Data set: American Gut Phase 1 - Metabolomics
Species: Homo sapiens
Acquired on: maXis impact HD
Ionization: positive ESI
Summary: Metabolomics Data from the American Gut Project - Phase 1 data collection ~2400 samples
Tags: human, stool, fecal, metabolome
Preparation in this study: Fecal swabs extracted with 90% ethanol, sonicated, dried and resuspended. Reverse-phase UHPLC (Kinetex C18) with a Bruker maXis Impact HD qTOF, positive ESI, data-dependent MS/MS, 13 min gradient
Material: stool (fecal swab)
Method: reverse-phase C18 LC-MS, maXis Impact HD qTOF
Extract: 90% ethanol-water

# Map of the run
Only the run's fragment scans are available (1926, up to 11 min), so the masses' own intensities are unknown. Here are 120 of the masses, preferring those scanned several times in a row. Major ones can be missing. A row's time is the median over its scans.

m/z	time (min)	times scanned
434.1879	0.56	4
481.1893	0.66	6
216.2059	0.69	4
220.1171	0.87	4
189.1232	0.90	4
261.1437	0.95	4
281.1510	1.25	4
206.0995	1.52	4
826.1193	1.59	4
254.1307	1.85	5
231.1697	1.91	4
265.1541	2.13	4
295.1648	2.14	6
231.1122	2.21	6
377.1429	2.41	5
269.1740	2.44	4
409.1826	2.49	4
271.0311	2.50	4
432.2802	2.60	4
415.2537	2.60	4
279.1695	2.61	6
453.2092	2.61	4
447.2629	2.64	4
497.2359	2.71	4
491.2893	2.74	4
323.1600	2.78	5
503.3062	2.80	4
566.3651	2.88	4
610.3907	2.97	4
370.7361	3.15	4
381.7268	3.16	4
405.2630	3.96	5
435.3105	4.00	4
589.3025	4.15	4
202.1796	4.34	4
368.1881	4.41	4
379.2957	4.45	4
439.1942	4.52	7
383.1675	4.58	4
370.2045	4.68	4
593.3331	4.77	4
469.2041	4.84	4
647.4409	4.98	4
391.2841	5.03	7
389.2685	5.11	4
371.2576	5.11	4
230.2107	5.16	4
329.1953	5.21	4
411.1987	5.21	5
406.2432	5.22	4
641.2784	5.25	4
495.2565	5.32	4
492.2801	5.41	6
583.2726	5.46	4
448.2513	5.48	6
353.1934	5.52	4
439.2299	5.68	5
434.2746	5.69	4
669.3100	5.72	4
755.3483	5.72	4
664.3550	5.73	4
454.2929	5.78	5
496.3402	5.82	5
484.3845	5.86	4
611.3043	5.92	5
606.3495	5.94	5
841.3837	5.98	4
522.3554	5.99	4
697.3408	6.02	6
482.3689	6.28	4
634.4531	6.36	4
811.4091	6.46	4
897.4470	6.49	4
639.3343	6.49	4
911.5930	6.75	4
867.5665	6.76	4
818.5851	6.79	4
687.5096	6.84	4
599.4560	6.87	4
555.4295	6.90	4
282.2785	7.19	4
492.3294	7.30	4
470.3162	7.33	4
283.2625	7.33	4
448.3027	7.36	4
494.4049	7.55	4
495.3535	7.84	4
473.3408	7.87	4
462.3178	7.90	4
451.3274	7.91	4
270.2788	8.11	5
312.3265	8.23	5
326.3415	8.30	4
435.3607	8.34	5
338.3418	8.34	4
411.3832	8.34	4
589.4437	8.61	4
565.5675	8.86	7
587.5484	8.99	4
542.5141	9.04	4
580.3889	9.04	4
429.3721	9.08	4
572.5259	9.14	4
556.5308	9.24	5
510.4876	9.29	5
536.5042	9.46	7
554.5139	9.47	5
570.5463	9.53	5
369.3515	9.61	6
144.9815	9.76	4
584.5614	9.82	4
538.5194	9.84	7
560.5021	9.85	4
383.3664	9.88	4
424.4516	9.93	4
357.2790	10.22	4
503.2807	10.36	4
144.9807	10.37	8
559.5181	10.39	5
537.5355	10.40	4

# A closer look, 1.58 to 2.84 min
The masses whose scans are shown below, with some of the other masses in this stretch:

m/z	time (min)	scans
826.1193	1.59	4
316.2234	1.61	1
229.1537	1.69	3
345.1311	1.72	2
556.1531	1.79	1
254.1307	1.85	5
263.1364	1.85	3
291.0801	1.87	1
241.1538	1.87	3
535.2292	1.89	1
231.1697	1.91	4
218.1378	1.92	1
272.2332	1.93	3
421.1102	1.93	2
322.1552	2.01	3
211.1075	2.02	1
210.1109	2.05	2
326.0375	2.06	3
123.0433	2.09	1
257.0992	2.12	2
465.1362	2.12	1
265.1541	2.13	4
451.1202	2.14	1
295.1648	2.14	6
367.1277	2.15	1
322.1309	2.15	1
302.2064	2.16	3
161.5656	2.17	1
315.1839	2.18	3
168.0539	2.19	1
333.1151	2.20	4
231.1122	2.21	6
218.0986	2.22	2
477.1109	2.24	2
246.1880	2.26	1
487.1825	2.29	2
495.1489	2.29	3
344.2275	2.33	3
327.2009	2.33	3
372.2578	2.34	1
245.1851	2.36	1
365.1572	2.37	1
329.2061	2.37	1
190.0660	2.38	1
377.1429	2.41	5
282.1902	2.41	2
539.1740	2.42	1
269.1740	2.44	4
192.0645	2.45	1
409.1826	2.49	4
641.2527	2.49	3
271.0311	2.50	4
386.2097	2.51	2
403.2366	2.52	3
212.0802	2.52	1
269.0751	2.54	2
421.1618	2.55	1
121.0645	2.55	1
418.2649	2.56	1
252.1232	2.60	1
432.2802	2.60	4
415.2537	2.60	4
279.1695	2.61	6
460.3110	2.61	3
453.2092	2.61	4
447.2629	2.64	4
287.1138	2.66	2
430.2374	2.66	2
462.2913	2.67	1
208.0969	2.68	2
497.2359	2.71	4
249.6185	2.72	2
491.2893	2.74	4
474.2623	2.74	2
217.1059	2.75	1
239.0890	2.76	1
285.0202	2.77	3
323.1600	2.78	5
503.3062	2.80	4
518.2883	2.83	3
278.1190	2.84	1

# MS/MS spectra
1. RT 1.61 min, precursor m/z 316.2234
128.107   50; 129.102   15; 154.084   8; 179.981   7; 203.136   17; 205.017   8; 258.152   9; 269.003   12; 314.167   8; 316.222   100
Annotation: By mass alone: 129.102 C6H13N2O+. No formula scored well. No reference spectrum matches.

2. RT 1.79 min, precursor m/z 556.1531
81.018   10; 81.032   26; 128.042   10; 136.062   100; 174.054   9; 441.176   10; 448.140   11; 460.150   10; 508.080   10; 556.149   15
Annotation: Ion formula probably C20H27N7O10P+. Estimated probability 0.58.
Possible structures for C20H26N7O10P [M+H]+ (probability):
  Cc1cn(C2CC(OP(=O)(O)OCC3OC(n4cnc5c(N)ncnc54)CC3O)C(CO)O2)c(=O)[nH]c1=O 0.38
  Cc1cn(C2CC(O)C(COP(=O)(O)OC3CC(n4cnc5c(N)ncnc54)OC3CO)O2)c(=O)[nH]c1=O 0.07
  Cc1cn(C2CC(O)C(COP(=O)(O)OCC3OC(n4cnc5c(N)ncnc54)CC3O)O2)c(=O)[nH]c1=O 0.03
  something else 0.52
Peaks:
  81.032 = C3H3N3+•
  556.149 = C20H27N7O10P+ precursor

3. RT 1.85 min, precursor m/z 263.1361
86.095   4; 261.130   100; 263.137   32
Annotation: Ion formula probably C12H20N2NaO3+. This ion alone may not settle the call.

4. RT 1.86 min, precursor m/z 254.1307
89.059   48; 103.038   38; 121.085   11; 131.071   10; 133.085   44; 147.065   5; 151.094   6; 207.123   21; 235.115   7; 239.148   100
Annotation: No formula scored well. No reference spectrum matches.

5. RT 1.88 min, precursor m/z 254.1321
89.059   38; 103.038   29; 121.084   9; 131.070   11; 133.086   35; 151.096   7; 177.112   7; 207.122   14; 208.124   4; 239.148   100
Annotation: By mass alone: 121.084 C5H13O3+, 103.038 C4H7O3+, 89.059 C4H9O2+. No formula scored well. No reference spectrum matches.

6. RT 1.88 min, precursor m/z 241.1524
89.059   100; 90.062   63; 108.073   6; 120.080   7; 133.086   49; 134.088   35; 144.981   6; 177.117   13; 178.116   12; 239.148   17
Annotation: By mass alone: 133.086 C6H13O3+, 120.080 C8H10N+, 89.059 C4H9O2+. No formula scored well. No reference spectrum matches.

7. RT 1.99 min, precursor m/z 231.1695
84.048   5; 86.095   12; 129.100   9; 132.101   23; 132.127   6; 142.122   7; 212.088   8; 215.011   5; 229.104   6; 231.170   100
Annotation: Likely formula C11H22N2O3 ([M+H]+, ion C11H23N2O3+).

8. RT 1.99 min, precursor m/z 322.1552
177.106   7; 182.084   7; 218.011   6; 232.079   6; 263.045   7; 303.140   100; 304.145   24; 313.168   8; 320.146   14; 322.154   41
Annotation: Ion formula probably C19H20N3O2+.

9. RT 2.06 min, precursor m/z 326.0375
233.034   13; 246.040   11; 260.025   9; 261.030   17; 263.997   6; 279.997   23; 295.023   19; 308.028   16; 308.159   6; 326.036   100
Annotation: Ion formula probably C11H12N5O3S2+.

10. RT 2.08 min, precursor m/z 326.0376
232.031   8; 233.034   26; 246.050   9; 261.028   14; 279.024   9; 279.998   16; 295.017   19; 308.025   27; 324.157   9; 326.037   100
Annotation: Likely Urothion, CSc1c(C(O)CO)sc2nc3nc(N)[nH]c(=O)c3nc12 (C11H11N5O3S2, [M+H]+).

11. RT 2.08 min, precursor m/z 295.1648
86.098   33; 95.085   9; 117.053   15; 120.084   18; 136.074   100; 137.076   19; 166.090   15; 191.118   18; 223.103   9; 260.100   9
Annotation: The ion is C15H23N2O4+.

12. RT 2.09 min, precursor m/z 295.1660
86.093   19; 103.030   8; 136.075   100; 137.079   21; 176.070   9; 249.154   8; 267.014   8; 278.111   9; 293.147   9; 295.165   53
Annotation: [M+H]+ of C15H22N2O4; a weak lead is H-Tyr-Leu-OH, CC(C)CC(NC(=O)C(N)Cc1ccc(O)cc1)C(=O)O or something close to it. Estimated probability 0.53. Likely class: Carboxylic acids and derivatives.
Possible structures for C15H22N2O4 [M+H]+ (probability):
  H-Tyr-Leu-OH, CC(C)CC(NC(=O)C(N)Cc1ccc(O)cc1)C(=O)O 0.05
  H-Tyr-Ile-OH, CCC(C)C(NC(=O)C(N)Cc1ccc(O)cc1)C(=O)O 0.04
  H-Leu-Tyr-OH, CC(C)CC(N)C(=O)NC(Cc1ccc(O)cc1)C(=O)O 0.04
  CCCCC(NC(=O)C(N)Cc1ccc(O)cc1)C(=O)O 0.03
  something else 0.84
Peaks:
  136.075 = C8H10NO+
  176.070 = C10H10NO2+
  295.165 = C15H23N2O4+ precursor

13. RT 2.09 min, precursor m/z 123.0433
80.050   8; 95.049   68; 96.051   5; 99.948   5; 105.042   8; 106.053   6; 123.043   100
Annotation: Likely formula C7H6O2 ([M+H]+, ion C7H7O2+). Estimated probability 0.77.
Possible structures for C7H6O2 [M+H]+ (probability):
  4-hydroxybenzaldehyde, O=Cc1ccc(O)cc1 0.10
  something else 0.90
Peaks:
  95.049 = C6H7O+
  123.043 = C7H7O2+ precursor

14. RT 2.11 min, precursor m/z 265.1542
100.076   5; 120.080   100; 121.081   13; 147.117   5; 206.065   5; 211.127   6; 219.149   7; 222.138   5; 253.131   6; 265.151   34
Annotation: Likely Phenylalanylvaline, CC(C)C(NC(=O)C(N)Cc1ccccc1)C(=O)O or a close isomer (C14H20N2O3, [M+H]+). Estimated probability 0.74. Likely class: Carboxylic acids and derivatives.
Peaks:
  100.076 = C5H10NO+
  120.080 = C8H10N+
  147.117 = C11H15+
  219.149 = C13H19N2O+
  265.151 = C14H21N2O3+ precursor

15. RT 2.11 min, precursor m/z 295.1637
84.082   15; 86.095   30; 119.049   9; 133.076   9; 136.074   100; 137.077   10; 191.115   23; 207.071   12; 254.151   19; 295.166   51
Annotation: Ion formula probably C15H23N2O4+.

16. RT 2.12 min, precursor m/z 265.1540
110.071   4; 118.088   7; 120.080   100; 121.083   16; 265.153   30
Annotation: Likely formula C14H20N2O3 ([M+H]+, ion C14H21N2O3+). A better scan would help confirm this. Estimated probability 0.85.
Peaks:
  120.080 = C8H10N+
  265.153 = C14H21N2O3+ precursor

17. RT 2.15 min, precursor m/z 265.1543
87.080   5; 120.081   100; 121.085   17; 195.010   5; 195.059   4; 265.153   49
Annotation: [M+H]+ of C14H20N2O3; a weak lead is Phenylalanylvaline, CC(C)C(NC(=O)C(N)Cc1ccccc1)C(=O)O or something close to it. Estimated probability 0.58. Likely class: Carboxylic acids and derivatives.
Possible structures for C14H20N2O3 [M+H]+ (probability):
  Phenylalanylvaline, CC(C)C(NC(=O)C(N)Cc1ccccc1)C(=O)O 0.24
  something else 0.76
Peaks:
  87.080 = C5H11O+
  120.081 = C8H10N+
  265.153 = C14H21N2O3+ precursor

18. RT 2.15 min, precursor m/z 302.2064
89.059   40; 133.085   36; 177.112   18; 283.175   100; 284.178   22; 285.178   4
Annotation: Reads as magnesium adduct ion (MgC16H31O2Na+). Estimated probability 0.53.

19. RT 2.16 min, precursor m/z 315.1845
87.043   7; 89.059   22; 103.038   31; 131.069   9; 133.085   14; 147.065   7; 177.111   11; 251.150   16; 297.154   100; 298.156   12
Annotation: Reads as magnesium adduct ion (MgC15H31O3S+). Estimated probability 0.50.

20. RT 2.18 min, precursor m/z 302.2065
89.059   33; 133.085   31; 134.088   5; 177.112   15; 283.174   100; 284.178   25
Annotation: Reads as magnesium adduct ion (MgC16H31O2Na+). Estimated probability 0.53.

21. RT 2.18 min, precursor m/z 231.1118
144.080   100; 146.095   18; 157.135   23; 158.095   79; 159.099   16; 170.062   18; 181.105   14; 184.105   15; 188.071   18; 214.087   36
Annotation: By mass alone: 144.080 C10H10N+. No formula scored well. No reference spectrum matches.

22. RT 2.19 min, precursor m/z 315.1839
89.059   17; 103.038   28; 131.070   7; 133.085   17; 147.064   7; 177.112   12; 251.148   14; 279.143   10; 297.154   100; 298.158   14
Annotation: Reads as magnesium adduct ion (MgC15H31O3S+). Estimated probability 0.50.

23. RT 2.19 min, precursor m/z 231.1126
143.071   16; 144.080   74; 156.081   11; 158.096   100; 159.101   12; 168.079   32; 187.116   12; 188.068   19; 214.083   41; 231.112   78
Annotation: Likely formula C13H14N2O2 ([M+H]+, ion C13H15N2O2+). Estimated probability 0.84.
Possible structures for C13H14N2O2 [M+H]+ (probability):
  Tetrahydroharman-3-carboxylic acid, CC1NC(C(=O)O)Cc2c1[nH]c1ccccc21 0.32
  something else 0.68
Peaks:
  144.080 = C10H10N+
  158.096 = C11H12N+
  168.079 = C12H10N+
  231.112 = C13H15N2O2+ precursor

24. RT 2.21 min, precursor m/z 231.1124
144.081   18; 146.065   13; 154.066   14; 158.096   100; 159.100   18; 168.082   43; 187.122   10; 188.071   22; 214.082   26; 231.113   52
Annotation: The ion is C13H15N2O2+. A better scan would help confirm this.

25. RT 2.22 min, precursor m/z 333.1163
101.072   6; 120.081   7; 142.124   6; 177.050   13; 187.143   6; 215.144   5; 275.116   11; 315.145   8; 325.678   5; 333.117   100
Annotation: By mass alone: 120.081 C8H10N+. No formula scored well. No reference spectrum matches.

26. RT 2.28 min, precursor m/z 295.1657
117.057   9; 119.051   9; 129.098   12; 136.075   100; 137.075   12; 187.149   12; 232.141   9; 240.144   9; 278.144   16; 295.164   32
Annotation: Likely formula C15H22N2O4 ([M+H]+, ion C15H23N2O4+). Estimated probability 0.85. Likely class: Carboxylic acids and derivatives.
Possible structures for C15H22N2O4 [M+H]+ (probability):
  H-Tyr-Leu-OH, CC(C)CC(NC(=O)C(N)Cc1ccc(O)cc1)C(=O)O 0.14
  H-Tyr-Ile-OH, CCC(C)C(NC(=O)C(N)Cc1ccc(O)cc1)C(=O)O 0.03
  something else 0.83
Peaks:
  136.075 = C8H10NO+
  295.164 = C15H23N2O4+ precursor

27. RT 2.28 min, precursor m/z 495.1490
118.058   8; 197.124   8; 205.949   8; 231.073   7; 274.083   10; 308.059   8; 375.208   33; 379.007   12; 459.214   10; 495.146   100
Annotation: No formula scored well. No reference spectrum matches.

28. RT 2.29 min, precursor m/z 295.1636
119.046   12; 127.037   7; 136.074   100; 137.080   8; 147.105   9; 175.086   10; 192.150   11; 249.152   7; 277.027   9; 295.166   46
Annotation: [M+H]+ of C15H22N2O4; a weak lead is H-Tyr-Leu-OH, CC(C)CC(NC(=O)C(N)Cc1ccc(O)cc1)C(=O)O or something close to it. Estimated probability 0.58. Likely class: Carboxylic acids and derivatives.
Peaks:
  136.074 = C8H10NO+
  175.086 = C10H11N2O+
  192.150 = C13H20O+•
  295.166 = C15H23N2O4+ precursor

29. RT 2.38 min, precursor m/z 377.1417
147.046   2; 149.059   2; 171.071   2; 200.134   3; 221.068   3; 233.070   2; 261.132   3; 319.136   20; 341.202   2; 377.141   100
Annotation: Ion formula probably C14H26NaO10+. A better scan would help confirm this. Estimated probability 0.90.
Peaks:
  149.059 = C9H9O2+
  261.132 = C12H21O6+
  377.141 = C14H26NaO10+ precursor

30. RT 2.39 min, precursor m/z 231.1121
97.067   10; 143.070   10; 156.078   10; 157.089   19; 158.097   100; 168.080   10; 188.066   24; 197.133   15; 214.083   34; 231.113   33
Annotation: The ion is C13H15N2O2+. A better scan would help confirm this.

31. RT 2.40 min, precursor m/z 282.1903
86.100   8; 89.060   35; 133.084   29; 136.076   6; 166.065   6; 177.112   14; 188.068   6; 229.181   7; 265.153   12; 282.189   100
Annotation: Ion formula probably C12H28NO6+.

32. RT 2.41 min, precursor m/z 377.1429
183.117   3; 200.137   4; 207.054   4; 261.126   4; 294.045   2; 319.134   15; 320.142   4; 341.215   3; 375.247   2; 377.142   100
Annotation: Ion formula probably C14H26NaO10+. A better scan would help confirm this.

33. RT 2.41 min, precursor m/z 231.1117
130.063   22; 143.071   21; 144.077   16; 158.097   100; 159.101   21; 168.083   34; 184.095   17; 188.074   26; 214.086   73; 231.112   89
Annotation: The ion is C13H15N2O2+. A better scan would help confirm this.

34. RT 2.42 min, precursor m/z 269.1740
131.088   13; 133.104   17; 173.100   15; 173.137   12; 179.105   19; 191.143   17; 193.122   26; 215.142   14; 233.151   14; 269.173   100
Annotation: Mass differences fit 3 H2O to 215.142. No formula scored well. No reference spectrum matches.

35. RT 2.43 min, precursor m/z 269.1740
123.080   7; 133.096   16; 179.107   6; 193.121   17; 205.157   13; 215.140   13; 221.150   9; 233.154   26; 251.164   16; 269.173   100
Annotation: Mass differences fit H2O to 251.164, CH2O2 + H2O to 205.157. By mass alone: 133.096 C5H13N2O2+. No formula scored well. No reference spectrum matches.

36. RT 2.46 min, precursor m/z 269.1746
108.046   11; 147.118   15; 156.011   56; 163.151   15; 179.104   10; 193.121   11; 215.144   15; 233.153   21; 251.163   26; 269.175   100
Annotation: The ion is C15H25O4+.

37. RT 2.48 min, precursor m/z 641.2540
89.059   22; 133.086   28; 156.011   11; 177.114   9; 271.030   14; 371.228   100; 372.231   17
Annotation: By mass alone: 133.086 C6H13O3+, 89.059 C4H9O2+. No formula scored well. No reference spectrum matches.

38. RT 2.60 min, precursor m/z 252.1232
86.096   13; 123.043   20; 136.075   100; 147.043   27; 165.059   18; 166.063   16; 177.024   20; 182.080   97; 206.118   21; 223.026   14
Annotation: Likely formula C13H17NO4 ([M+H]+, ion C13H18NO4+). Estimated probability 0.98. Likely class: Carboxylic acids and derivatives.
Possible structures for C13H17NO4 [M+H]+ (probability):
  Tyr-C4:0, CCCC(=O)NC(Cc1ccc(O)cc1)C(=O)O 0.32
  CC(C)C(=O)NC(Cc1ccc(O)cc1)C(=O)O 0.07
  something else 0.61
Peaks:
  86.096 = C5H12N+
  123.043 = C7H7O2+
  136.075 = C8H10NO+
  147.043 = C9H7O2+
  182.080 = C9H12NO3+
  206.118 = C12H16NO2+

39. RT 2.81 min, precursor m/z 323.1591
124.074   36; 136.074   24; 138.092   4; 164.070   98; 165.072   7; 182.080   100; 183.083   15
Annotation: Ion formula probably C16H23N2O5+. Estimated probability 0.51.
Peaks:
  124.074 = C7H10NO+
  136.074 = C8H10NO+
  138.092 = C8H12NO+
  164.070 = C9H10NO2+
  182.080 = C9H12NO3+

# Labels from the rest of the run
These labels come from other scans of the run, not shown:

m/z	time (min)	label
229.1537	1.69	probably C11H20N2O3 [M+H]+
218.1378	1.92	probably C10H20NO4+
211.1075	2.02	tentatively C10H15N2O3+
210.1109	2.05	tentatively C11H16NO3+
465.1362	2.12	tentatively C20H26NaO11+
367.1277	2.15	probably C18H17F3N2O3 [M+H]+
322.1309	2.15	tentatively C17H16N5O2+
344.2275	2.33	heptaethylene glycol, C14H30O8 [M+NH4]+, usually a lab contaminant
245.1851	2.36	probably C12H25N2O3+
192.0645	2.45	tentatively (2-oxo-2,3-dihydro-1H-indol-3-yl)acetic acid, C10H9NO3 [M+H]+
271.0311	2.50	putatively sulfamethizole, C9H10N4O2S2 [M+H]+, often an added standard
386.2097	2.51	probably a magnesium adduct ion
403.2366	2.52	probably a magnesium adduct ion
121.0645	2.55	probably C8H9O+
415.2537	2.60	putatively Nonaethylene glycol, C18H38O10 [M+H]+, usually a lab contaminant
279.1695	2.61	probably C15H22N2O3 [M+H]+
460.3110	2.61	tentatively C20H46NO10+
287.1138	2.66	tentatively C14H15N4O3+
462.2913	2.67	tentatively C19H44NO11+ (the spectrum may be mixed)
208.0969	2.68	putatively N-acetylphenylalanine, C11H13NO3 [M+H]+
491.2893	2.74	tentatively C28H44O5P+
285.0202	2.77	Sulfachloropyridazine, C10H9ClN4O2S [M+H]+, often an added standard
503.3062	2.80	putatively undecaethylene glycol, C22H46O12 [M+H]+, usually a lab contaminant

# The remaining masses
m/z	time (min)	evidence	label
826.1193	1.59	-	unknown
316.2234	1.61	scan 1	unknown
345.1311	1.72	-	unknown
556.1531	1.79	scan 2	tentatively C20H27N7O10P+
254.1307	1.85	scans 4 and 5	unknown
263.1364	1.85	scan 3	tentatively C12H20N2NaO3+
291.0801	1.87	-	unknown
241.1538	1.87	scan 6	unknown
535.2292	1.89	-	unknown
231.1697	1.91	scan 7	probably C11H22N2O3 [M+H]+
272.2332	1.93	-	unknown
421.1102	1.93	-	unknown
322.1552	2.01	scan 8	tentatively C19H20N3O2+
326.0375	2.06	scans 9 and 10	likely Urothion, C11H11N5O3S2 [M+H]+
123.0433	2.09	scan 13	probably C7H6O2 [M+H]+
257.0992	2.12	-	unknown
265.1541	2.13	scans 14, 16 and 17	likely Phenylalanylvaline or an isomer, C14H20N2O3 [M+H]+
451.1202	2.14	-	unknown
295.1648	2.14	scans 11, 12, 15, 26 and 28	tentatively H-Tyr-Leu-OH or an isomer, C15H22N2O4 [M+H]+
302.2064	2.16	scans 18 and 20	probably a magnesium adduct ion
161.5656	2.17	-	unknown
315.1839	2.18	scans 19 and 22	probably a magnesium adduct ion
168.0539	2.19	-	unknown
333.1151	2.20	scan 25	unknown
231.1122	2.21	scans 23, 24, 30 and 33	probably C13H14N2O2 [M+H]+
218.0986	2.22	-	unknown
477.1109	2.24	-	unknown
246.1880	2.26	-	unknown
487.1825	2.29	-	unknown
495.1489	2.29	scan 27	unknown
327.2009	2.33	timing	probably [M+H]+ of the molecule that gives 344.2275 (heptaethylene glycol), usually a lab contaminant
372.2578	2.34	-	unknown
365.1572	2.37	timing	probably [M+K]+ of the molecule that gives 344.2275 (heptaethylene glycol), usually a lab contaminant
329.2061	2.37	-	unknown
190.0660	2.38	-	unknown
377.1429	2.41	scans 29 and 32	tentatively C14H26NaO10+
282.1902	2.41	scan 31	tentatively C12H28NO6+
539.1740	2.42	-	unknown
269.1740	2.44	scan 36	probably C15H25O4+
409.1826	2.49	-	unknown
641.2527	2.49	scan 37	unknown
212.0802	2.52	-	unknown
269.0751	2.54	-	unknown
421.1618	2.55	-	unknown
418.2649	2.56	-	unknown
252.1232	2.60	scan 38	probably C13H17NO4 [M+H]+
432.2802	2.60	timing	probably [M+NH4]+ of the molecule that gives 415.2537 (putatively Nonaethylene glycol), usually a lab contaminant
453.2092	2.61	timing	probably [M+K]+ of the molecule that gives 415.2537 (putatively Nonaethylene glycol), usually a lab contaminant
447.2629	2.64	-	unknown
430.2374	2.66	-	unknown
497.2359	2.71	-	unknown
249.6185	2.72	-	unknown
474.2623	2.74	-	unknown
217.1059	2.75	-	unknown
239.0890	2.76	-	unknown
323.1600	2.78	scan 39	tentatively C16H23N2O5+
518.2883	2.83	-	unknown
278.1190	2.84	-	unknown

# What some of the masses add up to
- At 2.33 min, 3 masses probably come from one molecule, heptaethylene glycol (C14H30O8), usually a lab contaminant: 344.2275 [M+NH4]+, 327.2009 [M+H]+ and 365.1572 [M+K]+.
- At 2.60 min, 3 masses probably come from one molecule, putatively Nonaethylene glycol (C18H38O10), usually a lab contaminant: 415.2537 [M+H]+, 432.2802 [M+NH4]+ and 453.2092 [M+K]+.